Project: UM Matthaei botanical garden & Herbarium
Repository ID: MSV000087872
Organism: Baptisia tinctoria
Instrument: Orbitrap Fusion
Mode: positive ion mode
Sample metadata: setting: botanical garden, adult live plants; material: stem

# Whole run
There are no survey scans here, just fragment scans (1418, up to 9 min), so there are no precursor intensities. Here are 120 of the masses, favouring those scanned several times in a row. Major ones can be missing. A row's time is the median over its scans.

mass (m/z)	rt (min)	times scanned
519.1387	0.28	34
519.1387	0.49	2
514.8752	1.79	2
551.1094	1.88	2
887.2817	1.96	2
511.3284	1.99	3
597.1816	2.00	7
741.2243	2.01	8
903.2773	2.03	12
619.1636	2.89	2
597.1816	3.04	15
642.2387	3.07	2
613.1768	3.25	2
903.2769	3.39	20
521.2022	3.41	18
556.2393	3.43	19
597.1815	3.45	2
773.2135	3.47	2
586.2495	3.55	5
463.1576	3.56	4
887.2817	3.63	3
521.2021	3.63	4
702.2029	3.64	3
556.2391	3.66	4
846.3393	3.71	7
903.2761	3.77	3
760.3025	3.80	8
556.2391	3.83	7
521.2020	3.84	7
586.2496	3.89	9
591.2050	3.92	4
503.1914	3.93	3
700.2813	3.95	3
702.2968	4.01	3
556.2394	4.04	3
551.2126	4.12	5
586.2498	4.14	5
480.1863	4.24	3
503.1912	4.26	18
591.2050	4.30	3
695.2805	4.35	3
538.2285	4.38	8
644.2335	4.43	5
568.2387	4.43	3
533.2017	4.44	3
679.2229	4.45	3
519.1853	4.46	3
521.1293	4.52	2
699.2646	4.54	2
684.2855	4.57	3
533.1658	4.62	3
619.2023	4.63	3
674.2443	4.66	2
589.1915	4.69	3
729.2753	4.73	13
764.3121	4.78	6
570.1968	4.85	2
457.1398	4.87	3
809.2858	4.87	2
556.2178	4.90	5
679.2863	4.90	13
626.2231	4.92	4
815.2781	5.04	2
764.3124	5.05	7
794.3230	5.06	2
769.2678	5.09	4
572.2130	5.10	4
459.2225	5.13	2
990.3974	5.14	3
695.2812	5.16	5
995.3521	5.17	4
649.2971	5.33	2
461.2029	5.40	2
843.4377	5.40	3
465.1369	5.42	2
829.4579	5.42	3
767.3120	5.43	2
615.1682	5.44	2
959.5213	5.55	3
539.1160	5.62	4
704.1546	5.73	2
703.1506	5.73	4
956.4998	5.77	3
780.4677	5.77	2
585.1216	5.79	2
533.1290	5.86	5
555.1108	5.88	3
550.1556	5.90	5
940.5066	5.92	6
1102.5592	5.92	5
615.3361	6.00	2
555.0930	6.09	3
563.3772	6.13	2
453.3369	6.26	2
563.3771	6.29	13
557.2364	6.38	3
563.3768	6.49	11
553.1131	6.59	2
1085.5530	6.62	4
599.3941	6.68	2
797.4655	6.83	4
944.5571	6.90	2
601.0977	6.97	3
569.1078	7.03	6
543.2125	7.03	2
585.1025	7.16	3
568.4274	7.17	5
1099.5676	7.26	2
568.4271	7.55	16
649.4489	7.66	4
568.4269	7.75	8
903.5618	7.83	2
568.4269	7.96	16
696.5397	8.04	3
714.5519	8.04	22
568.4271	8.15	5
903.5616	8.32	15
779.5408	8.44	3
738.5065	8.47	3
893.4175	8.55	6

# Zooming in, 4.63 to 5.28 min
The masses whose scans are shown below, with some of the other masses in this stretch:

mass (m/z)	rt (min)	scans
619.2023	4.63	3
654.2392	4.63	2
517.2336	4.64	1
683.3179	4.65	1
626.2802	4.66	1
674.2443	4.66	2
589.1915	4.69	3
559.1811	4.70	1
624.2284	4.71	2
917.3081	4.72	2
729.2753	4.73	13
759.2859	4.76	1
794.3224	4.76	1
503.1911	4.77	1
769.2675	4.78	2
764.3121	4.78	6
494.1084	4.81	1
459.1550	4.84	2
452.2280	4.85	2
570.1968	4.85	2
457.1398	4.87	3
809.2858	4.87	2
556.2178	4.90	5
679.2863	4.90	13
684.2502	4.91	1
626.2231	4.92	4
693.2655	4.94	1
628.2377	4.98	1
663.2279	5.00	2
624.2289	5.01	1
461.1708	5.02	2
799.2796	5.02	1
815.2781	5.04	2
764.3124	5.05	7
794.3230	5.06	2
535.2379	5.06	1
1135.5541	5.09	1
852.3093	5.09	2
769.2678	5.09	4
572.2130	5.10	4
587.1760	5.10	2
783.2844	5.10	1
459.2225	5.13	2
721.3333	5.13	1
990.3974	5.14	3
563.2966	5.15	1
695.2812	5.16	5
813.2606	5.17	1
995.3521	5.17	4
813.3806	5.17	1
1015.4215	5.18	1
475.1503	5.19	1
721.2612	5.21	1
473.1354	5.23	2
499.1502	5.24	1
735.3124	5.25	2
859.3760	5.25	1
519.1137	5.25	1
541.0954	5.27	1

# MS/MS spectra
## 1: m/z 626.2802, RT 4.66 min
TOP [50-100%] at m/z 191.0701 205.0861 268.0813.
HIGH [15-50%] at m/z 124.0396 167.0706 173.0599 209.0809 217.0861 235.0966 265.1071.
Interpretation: Best ion formula, uncertain: C30H44NO13+. Confidence 0.58.
Annotated peaks:
- 167.0706 C9H11O3+
- 173.0599 C11H9O2+
- 191.0701 C11H11O3+
- 205.0861 C12H13O3+
- 209.0809 C11H13O4+
- 217.0861 C13H13O3+
- 235.0966 C13H15O4+
- 265.1071 C14H17O5+
- 268.0813 C12H14NO6+

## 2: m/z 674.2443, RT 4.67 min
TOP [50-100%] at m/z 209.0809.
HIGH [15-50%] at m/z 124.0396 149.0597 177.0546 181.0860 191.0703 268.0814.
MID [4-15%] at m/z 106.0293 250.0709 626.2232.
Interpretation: Ion C33H40NO14+, likely [M+H]+ of C33H39NO14; structure open. Confidence 0.85.
Annotated peaks:
- 106.0293 C6H4NO+
- 124.0396 C6H6NO2+
- 149.0597 C9H9O2+
- 177.0546 C10H9O3+
- 181.0860 C10H13O3+
- 191.0703 C11H11O3+
- 209.0809 C11H13O4+
- 250.0709 C12H12NO5+
- 268.0814 C12H14NO6+
- 626.2232 C32H36NO12+

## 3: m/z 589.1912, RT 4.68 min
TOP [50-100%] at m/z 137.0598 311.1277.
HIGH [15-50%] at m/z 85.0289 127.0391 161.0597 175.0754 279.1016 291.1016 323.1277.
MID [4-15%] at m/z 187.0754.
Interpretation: Composition C29H33O13+; not identified further. Confidence 0.99.
Annotated peaks:
- 85.0289 C4H5O2+
- 127.0391 C6H7O3+
- 137.0598 C8H9O2+
- 161.0597 C10H9O2+
- 175.0754 C11H11O2+
- 187.0754 C12H11O2+
- 279.1016 C18H15O3+
- 291.1016 C19H15O3+
- 311.1277 C19H19O4+
- 323.1277 C20H19O4+

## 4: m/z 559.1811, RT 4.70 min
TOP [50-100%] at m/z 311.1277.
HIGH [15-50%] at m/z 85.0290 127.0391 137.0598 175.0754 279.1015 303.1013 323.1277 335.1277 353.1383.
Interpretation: Composition C28H31O12+; not identified further. Confidence 0.96.
Annotated peaks:
- 85.0290 C4H5O2+
- 127.0391 C6H7O3+
- 137.0598 C8H9O2+
- 175.0754 C11H11O2+
- 279.1015 C18H15O3+
- 303.1013 C20H15O3+
- 311.1277 C19H19O4+
- 323.1277 C20H19O4+
- 335.1277 C21H19O4+
- 353.1383 C21H21O5+

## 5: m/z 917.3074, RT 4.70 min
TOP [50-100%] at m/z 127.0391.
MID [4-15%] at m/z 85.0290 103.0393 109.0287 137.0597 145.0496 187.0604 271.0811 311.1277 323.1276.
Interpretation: Fragments with one fitting formula: 145.0496 C6H9O4+, 127.0391 C6H7O3+, 109.0287 C6H5O2+, 103.0393 C4H7O3+, 85.0290 C4H5O2+. Formula: undetermined. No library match.

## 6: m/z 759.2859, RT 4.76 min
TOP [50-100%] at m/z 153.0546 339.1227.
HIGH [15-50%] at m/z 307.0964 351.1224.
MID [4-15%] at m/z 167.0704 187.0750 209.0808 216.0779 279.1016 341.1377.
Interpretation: Best ion formula, uncertain: C38H47O16+. Confidence 0.81.
Annotated peaks:
- 153.0546 C8H9O3+
- 167.0704 C9H11O3+
- 187.0750 C12H11O2+
- 209.0808 C11H13O4+
- 279.1016 C18H15O3+
- 307.0964 C19H15O4+
- 339.1227 C20H19O5+
- 341.1377 C20H21O5+
- 351.1224 C21H19O5+

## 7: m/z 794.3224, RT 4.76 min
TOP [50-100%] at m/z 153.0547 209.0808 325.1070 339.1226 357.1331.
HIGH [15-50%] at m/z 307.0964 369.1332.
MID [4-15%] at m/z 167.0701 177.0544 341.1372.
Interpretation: [M+NH4]+ of C38H48O17; a weak lead is COc1cc(C(O)C(CO)Oc2c(OC)cc(C3OC(c4cc(OC)c(O)c(OC)c4)C4COCC34)cc2OC)ccc1OC1OC(CO)C(O)C(O)C1O or something close to it. Confidence 0.51. Likely class: Lignan glycosides.
Annotated peaks:
- 153.0547 C8H9O3+
- 167.0701 C9H11O3+
- 177.0544 C10H9O3+
- 209.0808 C11H13O4+
- 307.0964 C19H15O4+
- 325.1070 C19H17O5+
- 339.1226 C20H19O5+
- 357.1331 C20H21O6+
- 369.1332 C21H21O6+

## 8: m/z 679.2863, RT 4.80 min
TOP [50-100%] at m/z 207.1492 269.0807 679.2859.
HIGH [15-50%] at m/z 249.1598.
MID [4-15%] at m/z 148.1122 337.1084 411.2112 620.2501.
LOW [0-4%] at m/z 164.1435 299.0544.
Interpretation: Best ion formula, uncertain: C36H43N2O11+. Confidence 0.58.
Annotated peaks:
- 148.1122 C10H14N+
- 207.1492 C12H19N2O+
- 249.1598 C14H21N2O2+
- 269.0807 C16H13O4+
- 337.1084 C20H17O5+
- 620.2501 C34H38NO10+
- 679.2859 precursor

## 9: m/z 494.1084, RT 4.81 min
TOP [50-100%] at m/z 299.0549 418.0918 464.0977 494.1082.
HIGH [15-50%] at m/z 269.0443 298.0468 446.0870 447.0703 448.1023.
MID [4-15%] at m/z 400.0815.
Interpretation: Best ion formula, uncertain: C25H20NO10+. Confidence 0.57.
Annotated peaks:
- 269.0443 C15H9O5+
- 298.0468 C16H10O6+•
- 299.0549 C16H11O6+
- 400.0815 C23H14NO6+
- 418.0918 C23H16NO7+
- 446.0870 C24H16NO8+
- 447.0703 C24H15O9+
- 448.1023 C24H18NO8+
- 464.0977 C24H18NO9+
- 494.1082 precursor

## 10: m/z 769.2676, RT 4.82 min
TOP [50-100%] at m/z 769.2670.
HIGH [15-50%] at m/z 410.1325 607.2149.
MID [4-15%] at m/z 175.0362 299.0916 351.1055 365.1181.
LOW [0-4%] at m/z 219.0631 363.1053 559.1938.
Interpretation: Ion C37H46NaO16+, likely [M+Na]+ of C37H46O16; structure open. Confidence 0.94.
Structure candidates for C37H46O16 [M+Na]+, most likely first:
- COc1cc(C2OCC3C(c4cc(OC)c(OC(CO)C(O)c5ccc(OC6OC(CO)C(O)C(O)C6O)c(OC)c5)c(OC)c4)OCC23)ccc1O (in silico): 0.14
- COc1cc(C2OC(c3cc(OC)c(OC(CO)C(O)c4ccc(OC5OC(CO)C(O)C(O)C5O)c(OC)c4)c(OC)c3)C3COCC23)ccc1O: 0.04
- something else: 0.82
Annotated peaks:
- 175.0362 C8H8NaO3+
- 219.0631 C10H12NaO4+
- 299.0916 C17H15O5+
- 351.1055 C15H20NaO8+
- 363.1053 C16H20NaO8+
- 365.1181 C25H17O3+
- 410.1325 C21H23NaO7+•
- 559.1938 C30H32NaO9+
- 607.2149 C31H36NaO11+
- 769.2670 precursor

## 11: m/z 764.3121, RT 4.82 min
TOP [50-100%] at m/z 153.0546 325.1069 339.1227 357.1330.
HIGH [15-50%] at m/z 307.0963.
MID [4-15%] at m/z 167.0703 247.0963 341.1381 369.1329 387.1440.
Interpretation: Appears at about the same time as scan 10, and the two masses fit one molecule, C37H46O16, as [M+Na]+ there and [M+NH4]+ here. [M+NH4]+ of C37H46O16; a weak lead is COc1cc(C(O)C(CO)Oc2c(OC)cc(C3Oc4c(OC)cc(C=CCO)cc4C3COC3OC(CO)C(O)C(O)C3O)cc2OC)ccc1O or something close to it. Confidence 0.50. Likely class: 2-arylbenzofuran flavonoids.
Structure candidates for C37H46O16 [M+NH4]+, most likely first:
- COc1cc(C(O)C(CO)Oc2c(OC)cc(C3Oc4c(OC)cc(C=CCO)cc4C3COC3OC(CO)C(O)C(O)C3O)cc2OC)ccc1O: 0.13
- COc1cc(C(O)C(CO)Oc2c(OC)cc(C3Oc4c(OC)cc(C=CCO)cc4C3CO)cc2OC)ccc1OC1OC(CO)C(O)C(O)C1O (in silico): 0.03
- something else: 0.84
Annotated peaks:
- 153.0546 C8H9O3+
- 167.0703 C9H11O3+
- 247.0963 C14H15O4+
- 307.0963 C19H15O4+
- 325.1069 C19H17O5+
- 339.1227 C20H19O5+
- 341.1381 C20H21O5+
- 357.1330 C20H21O6+
- 369.1329 C21H21O6+
- 387.1440 C21H23O7+

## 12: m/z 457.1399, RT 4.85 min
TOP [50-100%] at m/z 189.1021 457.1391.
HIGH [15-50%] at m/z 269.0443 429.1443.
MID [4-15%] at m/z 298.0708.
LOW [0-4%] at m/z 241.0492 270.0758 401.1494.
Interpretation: Best ion formula, uncertain: C26H21N2O6+. Confidence 0.58.
Annotated peaks:
- 189.1021 C11H13N2O+
- 241.0492 C14H9O4+
- 269.0443 C15H9O5+
- 270.0758 C15H12NO4+
- 298.0708 C16H12NO5+
- 429.1443 C25H21N2O5+
- 457.1391 precursor

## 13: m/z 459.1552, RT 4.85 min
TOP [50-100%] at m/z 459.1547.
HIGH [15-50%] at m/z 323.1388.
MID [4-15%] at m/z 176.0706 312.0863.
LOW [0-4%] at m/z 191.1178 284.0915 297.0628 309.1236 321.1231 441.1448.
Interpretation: Best ion formula, uncertain: C26H23N2O6+. Confidence 0.66.
Annotated peaks:
- 176.0706 C10H10NO2+
- 284.0915 C16H14NO4+
- 309.1236 C18H17N2O3+
- 312.0863 C17H14NO5+
- 321.1231 C19H17N2O3+
- 323.1388 C19H19N2O3+
- 441.1448 C26H21N2O5+
- 459.1547 precursor

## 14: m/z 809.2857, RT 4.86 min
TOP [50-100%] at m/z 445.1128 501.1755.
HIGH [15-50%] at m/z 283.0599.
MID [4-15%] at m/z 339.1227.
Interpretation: Ion C38H49O19+, likely [M+H]+ of C38H48O19; structure open. Confidence 0.94.
Annotated peaks:
- 283.0599 C16H11O5+
- 339.1227 C20H19O5+
- 445.1128 C22H21O10+
- 501.1755 C26H29O10+

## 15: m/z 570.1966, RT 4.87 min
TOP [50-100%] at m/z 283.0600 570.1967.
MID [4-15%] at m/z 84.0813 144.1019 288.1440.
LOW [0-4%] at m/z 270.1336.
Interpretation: Composition C29H32NO11+; not identified further. Confidence 0.96. Likely class: Isoflavonoids.
Annotated peaks:
- 84.0813 C5H10N+
- 144.1019 C7H14NO2+
- 283.0600 C16H11O5+
- 288.1440 C13H22NO6+
- 570.1967 precursor

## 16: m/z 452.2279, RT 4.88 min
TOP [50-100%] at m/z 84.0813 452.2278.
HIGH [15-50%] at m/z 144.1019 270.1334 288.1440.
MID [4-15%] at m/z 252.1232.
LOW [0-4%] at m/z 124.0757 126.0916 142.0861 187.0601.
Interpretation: Best ion formula, uncertain: C23H34NO8+. Confidence 0.85.
Annotated peaks:
- 84.0813 C5H10N+
- 144.1019 C7H14NO2+
- 252.1232 C13H18NO4+
- 270.1334 C13H20NO5+
- 288.1440 C13H22NO6+
- 452.2278 precursor

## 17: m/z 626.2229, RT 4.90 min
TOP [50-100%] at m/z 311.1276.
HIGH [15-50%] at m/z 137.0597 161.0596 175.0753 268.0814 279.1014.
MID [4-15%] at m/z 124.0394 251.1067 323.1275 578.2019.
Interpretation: Ion C32H36NO12+, likely [M+H]+ of C32H35NO12; structure open. Confidence 0.78.
Annotated peaks:
- 124.0394 C6H6NO2+
- 137.0597 C8H9O2+
- 161.0596 C10H9O2+
- 175.0753 C11H11O2+
- 251.1067 C17H15O2+
- 268.0814 C12H14NO6+
- 279.1014 C18H15O3+
- 311.1276 C19H19O4+
- 323.1275 C20H19O4+
- 578.2019 C31H32NO10+

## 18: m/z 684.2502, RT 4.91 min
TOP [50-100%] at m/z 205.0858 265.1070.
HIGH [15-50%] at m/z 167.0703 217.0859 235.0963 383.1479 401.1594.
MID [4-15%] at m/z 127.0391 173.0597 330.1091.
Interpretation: Ion C31H42NO16+, likely [M+NH4]+ of C31H38O16; structure open. Confidence 0.99. Likely class: Lignan glycosides.
Structure candidates for C31H38O16 [M+NH4]+, most likely first:
- COc1cc(C2OCC3C(c4cc(OC)c(OC5OC(COC(=O)CC(=O)O)C(O)C(O)C5O)c(OC)c4)OCC23)cc(OC)c1O (in silico): 0.22
- something else: 0.78
Annotated peaks:
- 127.0391 C6H7O3+
- 167.0703 C9H11O3+
- 173.0597 C11H9O2+
- 205.0858 C12H13O3+
- 217.0859 C13H13O3+
- 235.0963 C13H15O4+
- 265.1070 C14H17O5+
- 330.1091 C18H18O6+•
- 383.1479 C22H23O6+
- 401.1594 C22H25O7+

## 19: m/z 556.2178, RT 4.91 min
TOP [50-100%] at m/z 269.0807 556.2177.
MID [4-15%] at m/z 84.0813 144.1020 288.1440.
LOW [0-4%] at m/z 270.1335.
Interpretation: [M+H]+ of C29H33NO10; a weak lead is COc1ccc(-c2coc3cc(OC4OC(COC(=O)CC5CCNCC5)C(O)C(O)C4O)ccc3c2=O)cc1 or something close to it. Confidence 0.55. Likely class: Isoflavonoids.
Annotated peaks:
- 84.0813 C5H10N+
- 144.1020 C7H14NO2+
- 269.0807 C16H13O4+
- 288.1440 C13H22NO6+
- 556.2177 precursor

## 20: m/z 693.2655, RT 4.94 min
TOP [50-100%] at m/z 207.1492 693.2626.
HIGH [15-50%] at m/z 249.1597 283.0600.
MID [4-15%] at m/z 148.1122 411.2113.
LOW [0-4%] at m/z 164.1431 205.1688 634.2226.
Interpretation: Fragments with one fitting formula: 148.1122 C10H14N+. Candidate ion formulas, none certain: C36H41N2O12+ 0.32. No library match.

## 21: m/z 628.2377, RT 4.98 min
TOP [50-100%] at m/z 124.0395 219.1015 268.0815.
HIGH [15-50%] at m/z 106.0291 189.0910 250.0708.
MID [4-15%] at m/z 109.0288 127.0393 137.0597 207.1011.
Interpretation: Composition C32H38NO12+; not identified further. Confidence 0.94. Likely class: Lignan glycosides.
Annotated peaks:
- 106.0291 C6H4NO+
- 109.0288 C6H5O2+
- 124.0395 C6H6NO2+
- 127.0393 C6H7O3+
- 137.0597 C8H9O2+
- 189.0910 C12H13O2+
- 207.1011 C12H15O3+
- 219.1015 C13H15O3+
- 250.0708 C12H12NO5+
- 268.0815 C12H14NO6+

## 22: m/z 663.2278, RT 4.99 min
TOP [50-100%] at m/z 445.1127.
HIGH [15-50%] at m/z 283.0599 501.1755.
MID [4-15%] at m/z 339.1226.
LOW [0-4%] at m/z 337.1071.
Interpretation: Ion C32H39O15+, likely [M+H]+ of C32H38O15; structure open. Confidence 0.99. Likely class: Isoflavonoids.
Annotated peaks:
- 283.0599 C16H11O5+
- 339.1226 C20H19O5+
- 445.1127 C22H21O10+
- 501.1755 C26H29O10+

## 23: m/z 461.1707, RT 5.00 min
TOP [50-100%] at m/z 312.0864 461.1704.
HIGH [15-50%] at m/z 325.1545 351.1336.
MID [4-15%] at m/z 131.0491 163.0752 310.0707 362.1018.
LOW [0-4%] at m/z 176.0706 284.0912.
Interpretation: Ion C26H25N2O6+, likely [M+H]+ of C26H24N2O6; structure open. Confidence 0.71.
Annotated peaks:
- 131.0491 C9H7O+
- 163.0752 C10H11O2+
- 176.0706 C10H10NO2+
- 310.0707 C17H12NO5+
- 312.0864 C17H14NO5+
- 325.1545 C19H21N2O3+
- 351.1336 C20H19N2O4+
- 362.1018 C21H16NO5+
- 461.1704 precursor

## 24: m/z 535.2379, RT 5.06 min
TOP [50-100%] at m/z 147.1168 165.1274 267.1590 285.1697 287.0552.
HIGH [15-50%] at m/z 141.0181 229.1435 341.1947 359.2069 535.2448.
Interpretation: Composition C24H39O13+; not identified further. Confidence 0.93.
Annotated peaks:
- 141.0181 C6H5O4+
- 147.1168 C11H15+
- 165.1274 C11H17O+
- 229.1435 C12H21O4+
- 267.1590 C15H23O4+
- 285.1697 C15H25O5+
- 287.0552 C15H11O6+
- 359.2069 C18H31O7+
- 535.2448 precursor

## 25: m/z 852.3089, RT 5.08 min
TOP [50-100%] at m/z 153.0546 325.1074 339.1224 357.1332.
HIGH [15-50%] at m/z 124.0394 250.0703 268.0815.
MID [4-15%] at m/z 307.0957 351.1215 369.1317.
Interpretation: Fragments with one fitting formula: 153.0546 C8H9O3+, 124.0394 C6H6NO2+. Formula: undetermined. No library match.

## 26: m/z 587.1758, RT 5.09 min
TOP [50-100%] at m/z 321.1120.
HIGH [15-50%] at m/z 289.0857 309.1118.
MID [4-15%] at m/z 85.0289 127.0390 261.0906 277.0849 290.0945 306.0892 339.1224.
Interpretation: Composition C29H31O13+; not identified further. Confidence 0.98.
Annotated peaks:
- 85.0289 C4H5O2+
- 127.0390 C6H7O3+
- 261.0906 C18H13O2+
- 289.0857 C19H13O3+
- 309.1118 C19H17O4+
- 321.1120 C20H17O4+
- 339.1224 C20H19O5+

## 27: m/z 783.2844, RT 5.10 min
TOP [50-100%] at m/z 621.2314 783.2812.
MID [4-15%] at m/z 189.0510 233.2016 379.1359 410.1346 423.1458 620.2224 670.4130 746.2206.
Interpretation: Best ion formula, uncertain: C35H52KO17+. Another ion of the same compound would help confirm this. Confidence 0.70.
Annotated peaks:
- 379.1359 C14H28KO9+
- 410.1346 C18H27KO8+•
- 620.2224 C29H41KO12+•
- 621.2314 C29H42KO12+
- 783.2812 precursor

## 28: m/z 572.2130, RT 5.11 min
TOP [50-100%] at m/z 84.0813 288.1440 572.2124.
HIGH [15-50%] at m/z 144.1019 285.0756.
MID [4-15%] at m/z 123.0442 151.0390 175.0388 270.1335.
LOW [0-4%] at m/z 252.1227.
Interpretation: Composition C29H34NO11+; not identified further. Confidence 0.95.
Annotated peaks:
- 84.0813 C5H10N+
- 123.0442 C7H7O2+
- 144.1019 C7H14NO2+
- 151.0390 C8H7O3+
- 175.0388 C10H7O3+
- 270.1335 C13H20NO5+
- 285.0756 C16H13O5+
- 288.1440 C13H22NO6+
- 572.2124 precursor

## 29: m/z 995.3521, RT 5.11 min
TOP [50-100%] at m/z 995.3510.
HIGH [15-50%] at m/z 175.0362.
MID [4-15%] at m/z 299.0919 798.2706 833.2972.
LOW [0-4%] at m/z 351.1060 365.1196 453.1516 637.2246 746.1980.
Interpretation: Ion C48H60NaO21+, likely [M+Na]+ of C48H60O21; structure open. Confidence 0.93. Likely class: Lignan glycosides.
Structure candidates for C48H60O21 [M+Na]+, most likely first:
- COc1cc(C(O)C(CO)Oc2c(OC)cc(C3OCC4C(c5cc(OC)c(OC(CO)C(O)c6ccc(OC7OC(CO)C(O)C(O)C7O)c(OC)c6)c(OC)c5)OCC34)cc2OC)ccc1O (in silico): 0.08
- COc1cc(C(O)C(CO)Oc2c(OC)cc(C3CC4OC(c5cc(OC)c(OC(CO)C(O)c6ccc(OC7OC(CO)C(O)C(O)C7O)c(OC)c6)c(OC)c5)CC4O3)cc2OC)ccc1O (in silico): 0.06
- something else: 0.86
Annotated peaks:
- 175.0362 C8H8NaO3+
- 299.0919 C17H15O5+
- 351.1060 C15H20NaO8+
- 365.1196 C16H22NaO8+
- 453.1516 C23H26NaO8+
- 637.2246 C32H38NaO12+
- 833.2972 C42H50NaO16+
- 995.3510 precursor

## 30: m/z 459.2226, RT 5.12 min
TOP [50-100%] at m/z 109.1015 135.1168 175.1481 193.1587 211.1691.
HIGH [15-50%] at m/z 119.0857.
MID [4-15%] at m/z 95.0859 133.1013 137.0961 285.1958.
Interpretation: [M+H]+ of C22H34O10; a weak lead is CC1=CC(=O)CC(C)(C)C1CCC(C)OC1OC(COC(=O)CC(=O)O)C(O)C(O)C1O or something close to it. Confidence 0.70. Likely class: Fatty Acyls.
Annotated peaks:
- 95.0859 C7H11+
- 109.1015 C8H13+
- 119.0857 C9H11+
- 133.1013 C10H13+
- 135.1168 C10H15+
- 137.0961 C9H13O+
- 175.1481 C13H19+
- 193.1587 C13H21O+
- 211.1691 C13H23O2+

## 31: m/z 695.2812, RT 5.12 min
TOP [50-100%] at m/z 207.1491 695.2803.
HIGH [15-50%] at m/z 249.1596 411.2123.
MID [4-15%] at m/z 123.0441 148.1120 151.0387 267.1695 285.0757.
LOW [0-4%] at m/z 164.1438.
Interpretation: Fragments with one fitting formula: 148.1120 C10H14N+, 123.0441 C7H7O2+. Candidate ion formulas, none certain: C36H43N2O12+ 0.30. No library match.

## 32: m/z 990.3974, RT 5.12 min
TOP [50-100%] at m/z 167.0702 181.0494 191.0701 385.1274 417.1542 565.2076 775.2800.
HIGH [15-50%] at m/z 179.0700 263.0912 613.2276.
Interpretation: Elutes with scan 29, and together they fit one molecule, C48H60O21, as [M+Na]+ there and [M+NH4]+ here. The ion is then C48H64NO21+.
Annotated peaks:
- 167.0702 C9H11O3+
- 179.0700 C10H11O3+
- 181.0494 C9H9O4+
- 191.0701 C11H11O3+
- 263.0912 C14H15O5+
- 385.1274 C21H21O7+
- 417.1542 C22H25O8+
- 565.2076 C31H33O10+
- 613.2276 C32H37O12+
- 775.2800 C38H47O17+

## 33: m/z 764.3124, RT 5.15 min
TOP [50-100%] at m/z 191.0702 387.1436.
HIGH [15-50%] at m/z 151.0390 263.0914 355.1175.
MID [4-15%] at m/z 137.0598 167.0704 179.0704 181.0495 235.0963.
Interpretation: [M+NH4]+ of C37H46O16; a weak lead is COc1cc(C2OC(c3cc(OC)c(OC(CO)C(O)c4ccc(OC5OC(CO)C(O)C(O)C5O)c(OC)c4)c(OC)c3)C3COCC23)ccc1O or something close to it. Confidence 0.52. Likely class: Lignan glycosides.
Annotated peaks:
- 137.0598 C8H9O2+
- 151.0390 C8H7O3+
- 167.0704 C9H11O3+
- 179.0704 C10H11O3+
- 181.0495 C9H9O4+
- 191.0702 C11H11O3+
- 235.0963 C13H15O4+
- 263.0914 C14H15O5+
- 355.1175 C20H19O6+
- 387.1436 C21H23O7+

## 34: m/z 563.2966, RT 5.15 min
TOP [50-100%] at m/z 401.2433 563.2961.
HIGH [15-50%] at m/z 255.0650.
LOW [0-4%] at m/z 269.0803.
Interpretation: Best ion formula, uncertain: C29H43N2O9+. Confidence 0.51.
Annotated peaks:
- 255.0650 C15H11O4+
- 401.2433 C23H33N2O4+
- 563.2961 precursor

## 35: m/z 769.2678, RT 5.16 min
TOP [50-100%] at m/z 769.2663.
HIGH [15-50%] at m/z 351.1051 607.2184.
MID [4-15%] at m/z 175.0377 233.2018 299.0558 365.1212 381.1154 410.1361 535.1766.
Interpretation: Appears at about the same time as scan 33, and together they fit one molecule, C37H46O16, as [M+NH4]+ there and [M+Na]+ here. That would make the ion C37H46NaO16+.
Structure candidates for C37H46O16 [M+Na]+, most likely first:
- COc1cc(C2OCC3C(c4cc(OC)c(OC(CO)C(O)c5ccc(OC6OC(CO)C(O)C(O)C6O)c(OC)c5)c(OC)c4)OCC23)ccc1O (in silico): 0.14
- COc1cc(C2OC(c3cc(OC)c(OC(CO)C(O)c4ccc(OC5OC(CO)C(O)C(O)C5O)c(OC)c4)c(OC)c3)C3COCC23)ccc1O: 0.04
- something else: 0.82
Annotated peaks:
- 299.0558 C16H11O6+
- 351.1051 C15H20NaO8+
- 365.1212 C16H22NaO8+
- 381.1154 C16H22NaO9+
- 410.1361 C23H22O7+•
- 607.2184 C33H35O11+
- 769.2663 precursor

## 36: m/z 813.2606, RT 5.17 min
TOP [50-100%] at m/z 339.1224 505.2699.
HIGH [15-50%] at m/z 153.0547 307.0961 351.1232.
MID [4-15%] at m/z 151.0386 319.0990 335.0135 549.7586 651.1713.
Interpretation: Best ion formula, uncertain: C40H45O18+. Confidence 0.61.
Annotated peaks:
- 151.0386 C8H7O3+
- 153.0547 C8H9O3+
- 307.0961 C19H15O4+
- 339.1224 C20H19O5+
- 351.1232 C21H19O5+
- 651.1713 C33H31O14+

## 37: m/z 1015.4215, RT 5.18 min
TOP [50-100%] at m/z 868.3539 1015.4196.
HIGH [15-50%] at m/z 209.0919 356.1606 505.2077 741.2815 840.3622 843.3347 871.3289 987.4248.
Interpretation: Best ion formula, uncertain: C53H59N8O13+. Confidence 0.56.
Annotated peaks:
- 209.0919 C10H13N2O3+
- 356.1606 C19H22N3O4+
- 741.2815 C44H41N2O9+
- 843.3347 C46H47N6O10+
- 987.4248 C52H59N8O12+
- 1015.4196 precursor

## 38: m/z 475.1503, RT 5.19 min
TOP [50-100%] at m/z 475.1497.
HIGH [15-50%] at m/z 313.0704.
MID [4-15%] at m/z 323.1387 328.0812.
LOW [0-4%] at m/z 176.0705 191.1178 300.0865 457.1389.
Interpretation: Precursor loses H2O to 457.1389. Candidate ion formulas, none certain: C26H23N2O7+ 0.87. Top candidate: [M+H]+ of C26H22N2O7. Assuming C26H23N2O7+: peaks explained: 457.1389 C26H21N2O6+, 328.0812 C17H14NO6+, 323.1387 C19H19N2O3+, 313.0704 C17H13O6+, 176.0705 C10H10NO2+. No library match.

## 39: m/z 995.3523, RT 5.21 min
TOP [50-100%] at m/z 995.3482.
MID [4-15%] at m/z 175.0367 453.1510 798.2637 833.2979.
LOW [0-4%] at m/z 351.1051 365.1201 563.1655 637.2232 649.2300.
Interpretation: Ion C48H60NaO21+, likely [M+Na]+ of C48H60O21; structure open. Confidence 0.94. Likely class: Lignan glycosides.
Structure candidates for C48H60O21 [M+Na]+, most likely first:
- COc1cc(C(O)C(CO)Oc2c(OC)cc(C3OCC4C(c5cc(OC)c(OC(CO)C(O)c6ccc(OC7OC(CO)C(O)C(O)C7O)c(OC)c6)c(OC)c5)OCC34)cc2OC)ccc1O (in silico): 0.08
- COc1cc(C(O)C(CO)Oc2c(OC)cc(C3CC4OC(c5cc(OC)c(OC(CO)C(O)c6ccc(OC7OC(CO)C(O)C(O)C7O)c(OC)c6)c(OC)c5)CC4O3)cc2OC)ccc1O (in silico): 0.06
- something else: 0.86
Annotated peaks:
- 175.0367 C8H8NaO3+
- 351.1051 C15H20NaO8+
- 365.1201 C16H22NaO8+
- 453.1510 C23H26NaO8+
- 563.1655 C16H35O21+
- 833.2979 C42H50NaO16+
- 995.3482 precursor

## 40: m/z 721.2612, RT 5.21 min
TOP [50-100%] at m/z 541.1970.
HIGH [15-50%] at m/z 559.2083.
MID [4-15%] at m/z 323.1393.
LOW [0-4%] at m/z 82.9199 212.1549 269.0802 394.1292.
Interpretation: Precursor loses C6H10O5 to 559.2083, C6H12O6 to 541.1970. Formula: undetermined. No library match.

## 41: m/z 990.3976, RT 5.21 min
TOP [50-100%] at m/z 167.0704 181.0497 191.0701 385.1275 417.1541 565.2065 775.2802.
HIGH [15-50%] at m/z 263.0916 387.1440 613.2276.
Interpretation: Appears at about the same time as scan 29, and the two masses fit one molecule, C48H60O21, as [M+Na]+ there and [M+NH4]+ here. The ion is then C48H64NO21+.
Annotated peaks:
- 167.0704 C9H11O3+
- 181.0497 C9H9O4+
- 191.0701 C11H11O3+
- 263.0916 C14H15O5+
- 385.1275 C21H21O7+
- 387.1440 C21H23O7+
- 417.1541 C22H25O8+
- 565.2065 C31H33O10+
- 613.2276 C32H37O12+
- 775.2802 C38H47O17+

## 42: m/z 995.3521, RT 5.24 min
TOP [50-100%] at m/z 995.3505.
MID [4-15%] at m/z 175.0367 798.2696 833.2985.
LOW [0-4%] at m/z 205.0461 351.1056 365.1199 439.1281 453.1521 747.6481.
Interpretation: Ion C48H60NaO21+, likely [M+Na]+ of C48H60O21; structure open. Confidence 0.94. Likely class: Lignan glycosides.
Structure candidates for C48H60O21 [M+Na]+, most likely first:
- COc1cc(C(O)C(CO)Oc2c(OC)cc(C3OCC4C(c5cc(OC)c(OC(CO)C(O)c6ccc(OC7OC(CO)C(O)C(O)C7O)c(OC)c6)c(OC)c5)OCC34)cc2OC)ccc1O (in silico): 0.08
- COc1cc(C(O)C(CO)Oc2c(OC)cc(C3CC4OC(c5cc(OC)c(OC(CO)C(O)c6ccc(OC7OC(CO)C(O)C(O)C7O)c(OC)c6)c(OC)c5)CC4O3)cc2OC)ccc1O (in silico): 0.06
- something else: 0.86
Annotated peaks:
- 175.0367 C8H8NaO3+
- 351.1056 C15H20NaO8+
- 365.1199 C16H22NaO8+
- 439.1281 C13H27O16+
- 453.1521 C23H26NaO8+
- 798.2696 C38H47NaO17+•
- 833.2985 C42H50NaO16+
- 995.3505 precursor

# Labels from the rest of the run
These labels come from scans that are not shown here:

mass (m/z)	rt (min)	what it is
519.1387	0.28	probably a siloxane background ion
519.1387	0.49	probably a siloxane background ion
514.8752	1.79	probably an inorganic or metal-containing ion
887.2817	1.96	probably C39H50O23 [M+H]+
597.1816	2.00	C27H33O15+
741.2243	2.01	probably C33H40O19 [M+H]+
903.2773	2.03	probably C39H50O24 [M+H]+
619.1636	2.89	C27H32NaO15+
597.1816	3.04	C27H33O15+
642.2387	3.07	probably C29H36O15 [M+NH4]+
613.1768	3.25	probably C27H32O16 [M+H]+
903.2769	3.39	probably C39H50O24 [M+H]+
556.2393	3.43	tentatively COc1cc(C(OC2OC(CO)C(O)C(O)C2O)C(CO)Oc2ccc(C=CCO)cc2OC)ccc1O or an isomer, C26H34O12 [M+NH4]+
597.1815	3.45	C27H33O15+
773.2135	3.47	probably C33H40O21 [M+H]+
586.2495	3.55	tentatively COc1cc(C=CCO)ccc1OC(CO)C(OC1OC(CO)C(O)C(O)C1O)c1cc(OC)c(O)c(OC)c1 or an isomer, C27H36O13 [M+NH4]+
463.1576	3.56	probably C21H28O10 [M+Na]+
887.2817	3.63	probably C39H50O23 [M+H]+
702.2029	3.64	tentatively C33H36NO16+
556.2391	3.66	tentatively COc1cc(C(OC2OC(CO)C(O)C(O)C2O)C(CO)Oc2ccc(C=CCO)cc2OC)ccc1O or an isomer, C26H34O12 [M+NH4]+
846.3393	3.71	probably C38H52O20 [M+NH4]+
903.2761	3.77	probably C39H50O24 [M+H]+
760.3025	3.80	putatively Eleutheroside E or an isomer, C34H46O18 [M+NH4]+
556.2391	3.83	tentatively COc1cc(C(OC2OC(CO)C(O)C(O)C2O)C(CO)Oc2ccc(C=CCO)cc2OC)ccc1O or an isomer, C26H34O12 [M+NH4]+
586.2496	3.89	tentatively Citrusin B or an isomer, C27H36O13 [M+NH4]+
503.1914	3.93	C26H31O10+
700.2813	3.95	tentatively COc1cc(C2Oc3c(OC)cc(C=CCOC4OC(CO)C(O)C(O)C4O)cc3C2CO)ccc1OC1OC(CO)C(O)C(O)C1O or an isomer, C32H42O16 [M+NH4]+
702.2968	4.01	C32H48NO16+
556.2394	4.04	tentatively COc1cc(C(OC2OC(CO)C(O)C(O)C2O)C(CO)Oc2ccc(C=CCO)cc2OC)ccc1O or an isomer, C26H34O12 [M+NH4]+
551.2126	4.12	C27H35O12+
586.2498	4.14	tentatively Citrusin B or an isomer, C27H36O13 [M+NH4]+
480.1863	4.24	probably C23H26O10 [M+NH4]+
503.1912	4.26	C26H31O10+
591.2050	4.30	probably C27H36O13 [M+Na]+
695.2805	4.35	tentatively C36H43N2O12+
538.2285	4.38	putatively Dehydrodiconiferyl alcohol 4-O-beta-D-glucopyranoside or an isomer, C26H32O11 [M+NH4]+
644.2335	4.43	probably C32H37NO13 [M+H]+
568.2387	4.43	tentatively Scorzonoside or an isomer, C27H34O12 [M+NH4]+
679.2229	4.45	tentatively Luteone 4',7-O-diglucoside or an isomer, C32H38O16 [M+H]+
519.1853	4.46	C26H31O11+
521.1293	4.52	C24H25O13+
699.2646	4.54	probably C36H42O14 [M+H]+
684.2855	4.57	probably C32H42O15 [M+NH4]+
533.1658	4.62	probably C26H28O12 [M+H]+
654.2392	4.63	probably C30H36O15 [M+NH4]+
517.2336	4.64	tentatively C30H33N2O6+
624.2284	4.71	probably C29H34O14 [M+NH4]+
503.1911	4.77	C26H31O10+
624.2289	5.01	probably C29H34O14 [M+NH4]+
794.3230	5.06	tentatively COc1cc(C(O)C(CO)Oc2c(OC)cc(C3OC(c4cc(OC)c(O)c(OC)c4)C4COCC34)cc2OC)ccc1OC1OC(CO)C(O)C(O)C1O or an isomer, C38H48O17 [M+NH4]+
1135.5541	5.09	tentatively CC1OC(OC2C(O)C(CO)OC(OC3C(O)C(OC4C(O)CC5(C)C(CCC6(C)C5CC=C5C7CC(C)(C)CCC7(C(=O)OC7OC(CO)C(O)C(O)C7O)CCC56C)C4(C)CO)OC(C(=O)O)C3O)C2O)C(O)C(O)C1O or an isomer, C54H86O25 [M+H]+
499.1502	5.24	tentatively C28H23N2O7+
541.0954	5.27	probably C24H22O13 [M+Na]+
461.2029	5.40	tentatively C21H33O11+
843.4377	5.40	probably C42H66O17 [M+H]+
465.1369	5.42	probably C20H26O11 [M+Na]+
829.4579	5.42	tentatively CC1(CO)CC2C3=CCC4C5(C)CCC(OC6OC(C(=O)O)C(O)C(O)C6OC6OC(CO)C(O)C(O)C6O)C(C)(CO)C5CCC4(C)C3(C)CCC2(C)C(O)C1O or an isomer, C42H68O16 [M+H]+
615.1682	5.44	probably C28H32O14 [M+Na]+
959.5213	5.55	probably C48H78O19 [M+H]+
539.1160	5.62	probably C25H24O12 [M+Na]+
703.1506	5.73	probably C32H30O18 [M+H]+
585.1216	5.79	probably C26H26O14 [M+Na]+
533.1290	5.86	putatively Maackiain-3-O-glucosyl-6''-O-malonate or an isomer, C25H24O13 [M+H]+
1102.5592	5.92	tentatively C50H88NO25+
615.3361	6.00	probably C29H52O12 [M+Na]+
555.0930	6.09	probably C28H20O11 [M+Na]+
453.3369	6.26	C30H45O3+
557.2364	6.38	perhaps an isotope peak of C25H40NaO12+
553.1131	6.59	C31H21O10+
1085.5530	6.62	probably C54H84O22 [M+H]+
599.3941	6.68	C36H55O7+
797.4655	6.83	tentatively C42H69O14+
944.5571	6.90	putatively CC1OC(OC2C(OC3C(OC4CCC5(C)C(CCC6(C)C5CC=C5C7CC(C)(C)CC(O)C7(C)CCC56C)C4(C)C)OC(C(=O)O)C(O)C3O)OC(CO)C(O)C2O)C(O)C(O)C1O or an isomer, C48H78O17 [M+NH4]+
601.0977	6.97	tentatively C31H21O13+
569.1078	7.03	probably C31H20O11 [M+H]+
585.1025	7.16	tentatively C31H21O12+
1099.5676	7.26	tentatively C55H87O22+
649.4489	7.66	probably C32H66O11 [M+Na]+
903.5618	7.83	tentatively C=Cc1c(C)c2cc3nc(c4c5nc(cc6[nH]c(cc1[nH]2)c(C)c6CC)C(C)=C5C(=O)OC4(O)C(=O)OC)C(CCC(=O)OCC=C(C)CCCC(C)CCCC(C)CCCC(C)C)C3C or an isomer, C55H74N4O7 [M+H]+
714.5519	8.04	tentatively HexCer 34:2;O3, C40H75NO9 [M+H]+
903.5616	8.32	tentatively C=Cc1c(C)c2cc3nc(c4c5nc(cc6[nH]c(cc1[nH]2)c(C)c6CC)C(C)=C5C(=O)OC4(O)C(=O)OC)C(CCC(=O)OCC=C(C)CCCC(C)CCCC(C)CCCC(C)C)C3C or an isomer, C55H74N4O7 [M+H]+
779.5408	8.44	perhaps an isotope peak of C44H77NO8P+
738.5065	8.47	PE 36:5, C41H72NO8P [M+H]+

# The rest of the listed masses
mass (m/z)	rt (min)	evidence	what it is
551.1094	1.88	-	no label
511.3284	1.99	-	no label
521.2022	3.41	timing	probably [M+H-H2O]+ of the molecule that gives 556.2393 (C26H34O12)
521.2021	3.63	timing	probably [M+H-H2O]+ of the molecule that gives 556.2391 (C26H34O12)
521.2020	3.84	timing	probably [M+H-H2O]+ of the molecule that gives 556.2391 (C26H34O12)
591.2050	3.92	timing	probably [M+Na]+ of the molecule that gives 586.2496 (tentatively Citrusin B or an isomer)
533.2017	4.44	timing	probably [M+H-H2O]+ of the molecule that gives 568.2387 (tentatively Scorzonoside or an isomer)
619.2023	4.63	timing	probably [M+H-H2O]+ of the molecule that gives 654.2392 (C30H36O15)
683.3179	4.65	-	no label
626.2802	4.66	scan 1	tentatively C30H44NO13+
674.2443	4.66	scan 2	probably C33H39NO14 [M+H]+
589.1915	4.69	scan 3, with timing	probably [M+H-H2O]+ of the molecule that gives 624.2284 (C29H34O14)
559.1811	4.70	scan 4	C28H31O12+
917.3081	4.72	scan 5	no label
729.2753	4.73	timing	probably [M+H-H2O]+ of the molecule that gives 764.3121 (C37H46O16)
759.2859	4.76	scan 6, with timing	probably [M+H-H2O]+ of the molecule that gives 794.3224 (C38H48O17)
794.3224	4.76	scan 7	tentatively COc1cc(C(O)C(CO)Oc2c(OC)cc(C3OC(c4cc(OC)c(O)c(OC)c4)C4COCC34)cc2OC)ccc1OC1OC(CO)C(O)C(O)C1O or an isomer, C38H48O17 [M+NH4]+
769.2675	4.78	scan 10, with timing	probably [M+Na]+ of the molecule that gives 764.3121 (C37H46O16)
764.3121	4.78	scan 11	tentatively COc1cc(C(O)C(CO)Oc2c(OC)cc(C3Oc4c(OC)cc(C=CCO)cc4C3COC3OC(CO)C(O)C(O)C3O)cc2OC)ccc1O or an isomer, C37H46O16 [M+NH4]+
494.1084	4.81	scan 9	tentatively C25H20NO10+
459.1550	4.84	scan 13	tentatively C26H23N2O6+
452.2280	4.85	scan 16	tentatively C23H34NO8+
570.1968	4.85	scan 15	C29H32NO11+
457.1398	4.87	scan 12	tentatively C26H21N2O6+
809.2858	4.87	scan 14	probably C38H48O19 [M+H]+
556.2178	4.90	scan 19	tentatively COc1ccc(-c2coc3cc(OC4OC(COC(=O)CC5CCNCC5)C(O)C(O)C4O)ccc3c2=O)cc1 or an isomer, C29H33NO10 [M+H]+
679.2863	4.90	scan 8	tentatively C36H43N2O11+
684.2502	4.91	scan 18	probably C31H38O16 [M+NH4]+
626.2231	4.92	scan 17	probably C32H35NO12 [M+H]+
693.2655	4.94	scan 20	no label
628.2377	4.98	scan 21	C32H38NO12+
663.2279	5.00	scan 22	probably C32H38O15 [M+H]+
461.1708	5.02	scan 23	probably C26H24N2O6 [M+H]+
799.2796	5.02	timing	probably [M+Na]+ of the molecule that gives 794.3230 (C38H48O17)
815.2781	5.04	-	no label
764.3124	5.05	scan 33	tentatively COc1cc(C2OC(c3cc(OC)c(OC(CO)C(O)c4ccc(OC5OC(CO)C(O)C(O)C5O)c(OC)c4)c(OC)c3)C3COCC23)ccc1O or an isomer, C37H46O16 [M+NH4]+
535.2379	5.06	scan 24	C24H39O13+
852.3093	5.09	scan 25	no label
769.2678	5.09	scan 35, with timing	probably [M+Na]+ of the molecule that gives 764.3124 (C37H46O16)
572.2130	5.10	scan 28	C29H34NO11+
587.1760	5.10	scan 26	C29H31O13+
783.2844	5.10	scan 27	tentatively C35H52KO17+
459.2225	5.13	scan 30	tentatively CC1=CC(=O)CC(C)(C)C1CCC(C)OC1OC(COC(=O)CC(=O)O)C(O)C(O)C1O or an isomer, C22H34O10 [M+H]+
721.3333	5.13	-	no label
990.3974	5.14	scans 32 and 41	probably C48H60O21 [M+NH4]+
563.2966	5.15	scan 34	tentatively C29H43N2O9+
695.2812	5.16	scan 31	no label
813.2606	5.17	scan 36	tentatively C40H45O18+
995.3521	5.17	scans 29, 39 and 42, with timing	probably [M+Na]+ of the molecule that gives 990.3974 (C48H60O21)
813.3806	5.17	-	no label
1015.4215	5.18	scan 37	tentatively C53H59N8O13+
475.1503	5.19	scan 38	no label
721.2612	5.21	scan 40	no label
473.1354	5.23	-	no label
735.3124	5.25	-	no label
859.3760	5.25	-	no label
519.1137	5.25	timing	probably [M+H]+ of the molecule that gives 541.0954 (C24H22O13)
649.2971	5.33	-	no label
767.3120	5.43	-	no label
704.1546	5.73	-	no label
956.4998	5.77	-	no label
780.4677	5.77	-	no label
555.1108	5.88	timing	probably [M+Na]+ of the molecule that gives 533.1290 (putatively Maackiain-3-O-glucosyl-6''-O-malonate or an isomer)
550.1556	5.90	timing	probably [M+NH4]+ of the molecule that gives 533.1290 (putatively Maackiain-3-O-glucosyl-6''-O-malonate or an isomer)
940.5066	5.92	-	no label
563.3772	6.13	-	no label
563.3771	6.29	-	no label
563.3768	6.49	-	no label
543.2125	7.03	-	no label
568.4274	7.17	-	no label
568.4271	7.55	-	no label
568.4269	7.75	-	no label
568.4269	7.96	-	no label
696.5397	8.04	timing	probably [M+H-H2O]+ of the molecule that gives 714.5519 (tentatively HexCer 34:2;O3)
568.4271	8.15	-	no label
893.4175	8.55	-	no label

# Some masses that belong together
- At 3.43 min, 2 masses probably come from one molecule, tentatively COc1cc(C(OC2OC(CO)C(O)C(O)C2O)C(CO)Oc2ccc(C=CCO)cc2OC)ccc1O or an isomer (C26H34O12): 556.2393 [M+NH4]+ and 521.2022 [M+H-H2O]+.
- At 3.66 min, 2 masses probably come from one molecule, tentatively COc1cc(C(OC2OC(CO)C(O)C(O)C2O)C(CO)Oc2ccc(C=CCO)cc2OC)ccc1O or an isomer (C26H34O12): 556.2391 [M+NH4]+ and 521.2021 [M+H-H2O]+.
- At 3.83 min, 2 masses probably come from one molecule, tentatively COc1cc(C(OC2OC(CO)C(O)C(O)C2O)C(CO)Oc2ccc(C=CCO)cc2OC)ccc1O or an isomer (C26H34O12): 556.2391 [M+NH4]+ and 521.2020 [M+H-H2O]+.
- At 3.89 min, 2 masses probably come from one molecule, tentatively Citrusin B or an isomer (C27H36O13): 586.2496 [M+NH4]+ and 591.2050 [M+Na]+.
- At 4.43 min, 2 masses probably come from one molecule, tentatively Scorzonoside or an isomer (C27H34O12): 568.2387 [M+NH4]+ and 533.2017 [M+H-H2O]+.
- At 4.63 min, 2 masses probably come from one molecule, C30H36O15: 654.2392 [M+NH4]+ and 619.2023 [M+H-H2O]+.
- At 4.71 min, 2 masses probably come from one molecule, C29H34O14: 624.2284 [M+NH4]+ and 589.1915 [M+H-H2O]+.
- At 4.76 min, 2 masses probably come from one molecule, tentatively COc1cc(C(O)C(CO)Oc2c(OC)cc(C3OC(c4cc(OC)c(O)c(OC)c4)C4COCC34)cc2OC)ccc1OC1OC(CO)C(O)C(O)C1O or an isomer (C38H48O17): 794.3224 [M+NH4]+ and 759.2859 [M+H-H2O]+.
- At 4.78 min, 3 masses probably come from one molecule, tentatively COc1cc(C(O)C(CO)Oc2c(OC)cc(C3Oc4c(OC)cc(C=CCO)cc4C3COC3OC(CO)C(O)C(O)C3O)cc2OC)ccc1O or an isomer (C37H46O16): 764.3121 [M+NH4]+, 769.2675 [M+Na]+ and 729.2753 [M+H-H2O]+.
- At 5.05 min, 2 masses probably come from one molecule, tentatively COc1cc(C2OC(c3cc(OC)c(OC(CO)C(O)c4ccc(OC5OC(CO)C(O)C(O)C5O)c(OC)c4)c(OC)c3)C3COCC23)ccc1O or an isomer (C37H46O16): 764.3124 [M+NH4]+ and 769.2678 [M+Na]+.
- At 5.06 min, 2 masses probably come from one molecule, tentatively COc1cc(C(O)C(CO)Oc2c(OC)cc(C3OC(c4cc(OC)c(O)c(OC)c4)C4COCC34)cc2OC)ccc1OC1OC(CO)C(O)C(O)C1O or an isomer (C38H48O17): 794.3230 [M+NH4]+ and 799.2796 [M+Na]+.
- At 5.14 min, 2 masses probably come from one molecule, C48H60O21: 990.3974 [M+NH4]+ and 995.3521 [M+Na]+.
- At 5.27 min, 2 masses probably come from one molecule, C24H22O13: 541.0954 [M+Na]+ and 519.1137 [M+H]+.
- At 5.86 min, 3 masses probably come from one molecule, putatively Maackiain-3-O-glucosyl-6''-O-malonate or an isomer (C25H24O13): 533.1290 [M+H]+, 555.1108 [M+Na]+ and 550.1556 [M+NH4]+.
- At 8.04 min, 2 masses probably come from one molecule, tentatively HexCer 34:2;O3 (C40H75NO9): 714.5519 [M+H]+ and 696.5397 [M+H-H2O]+.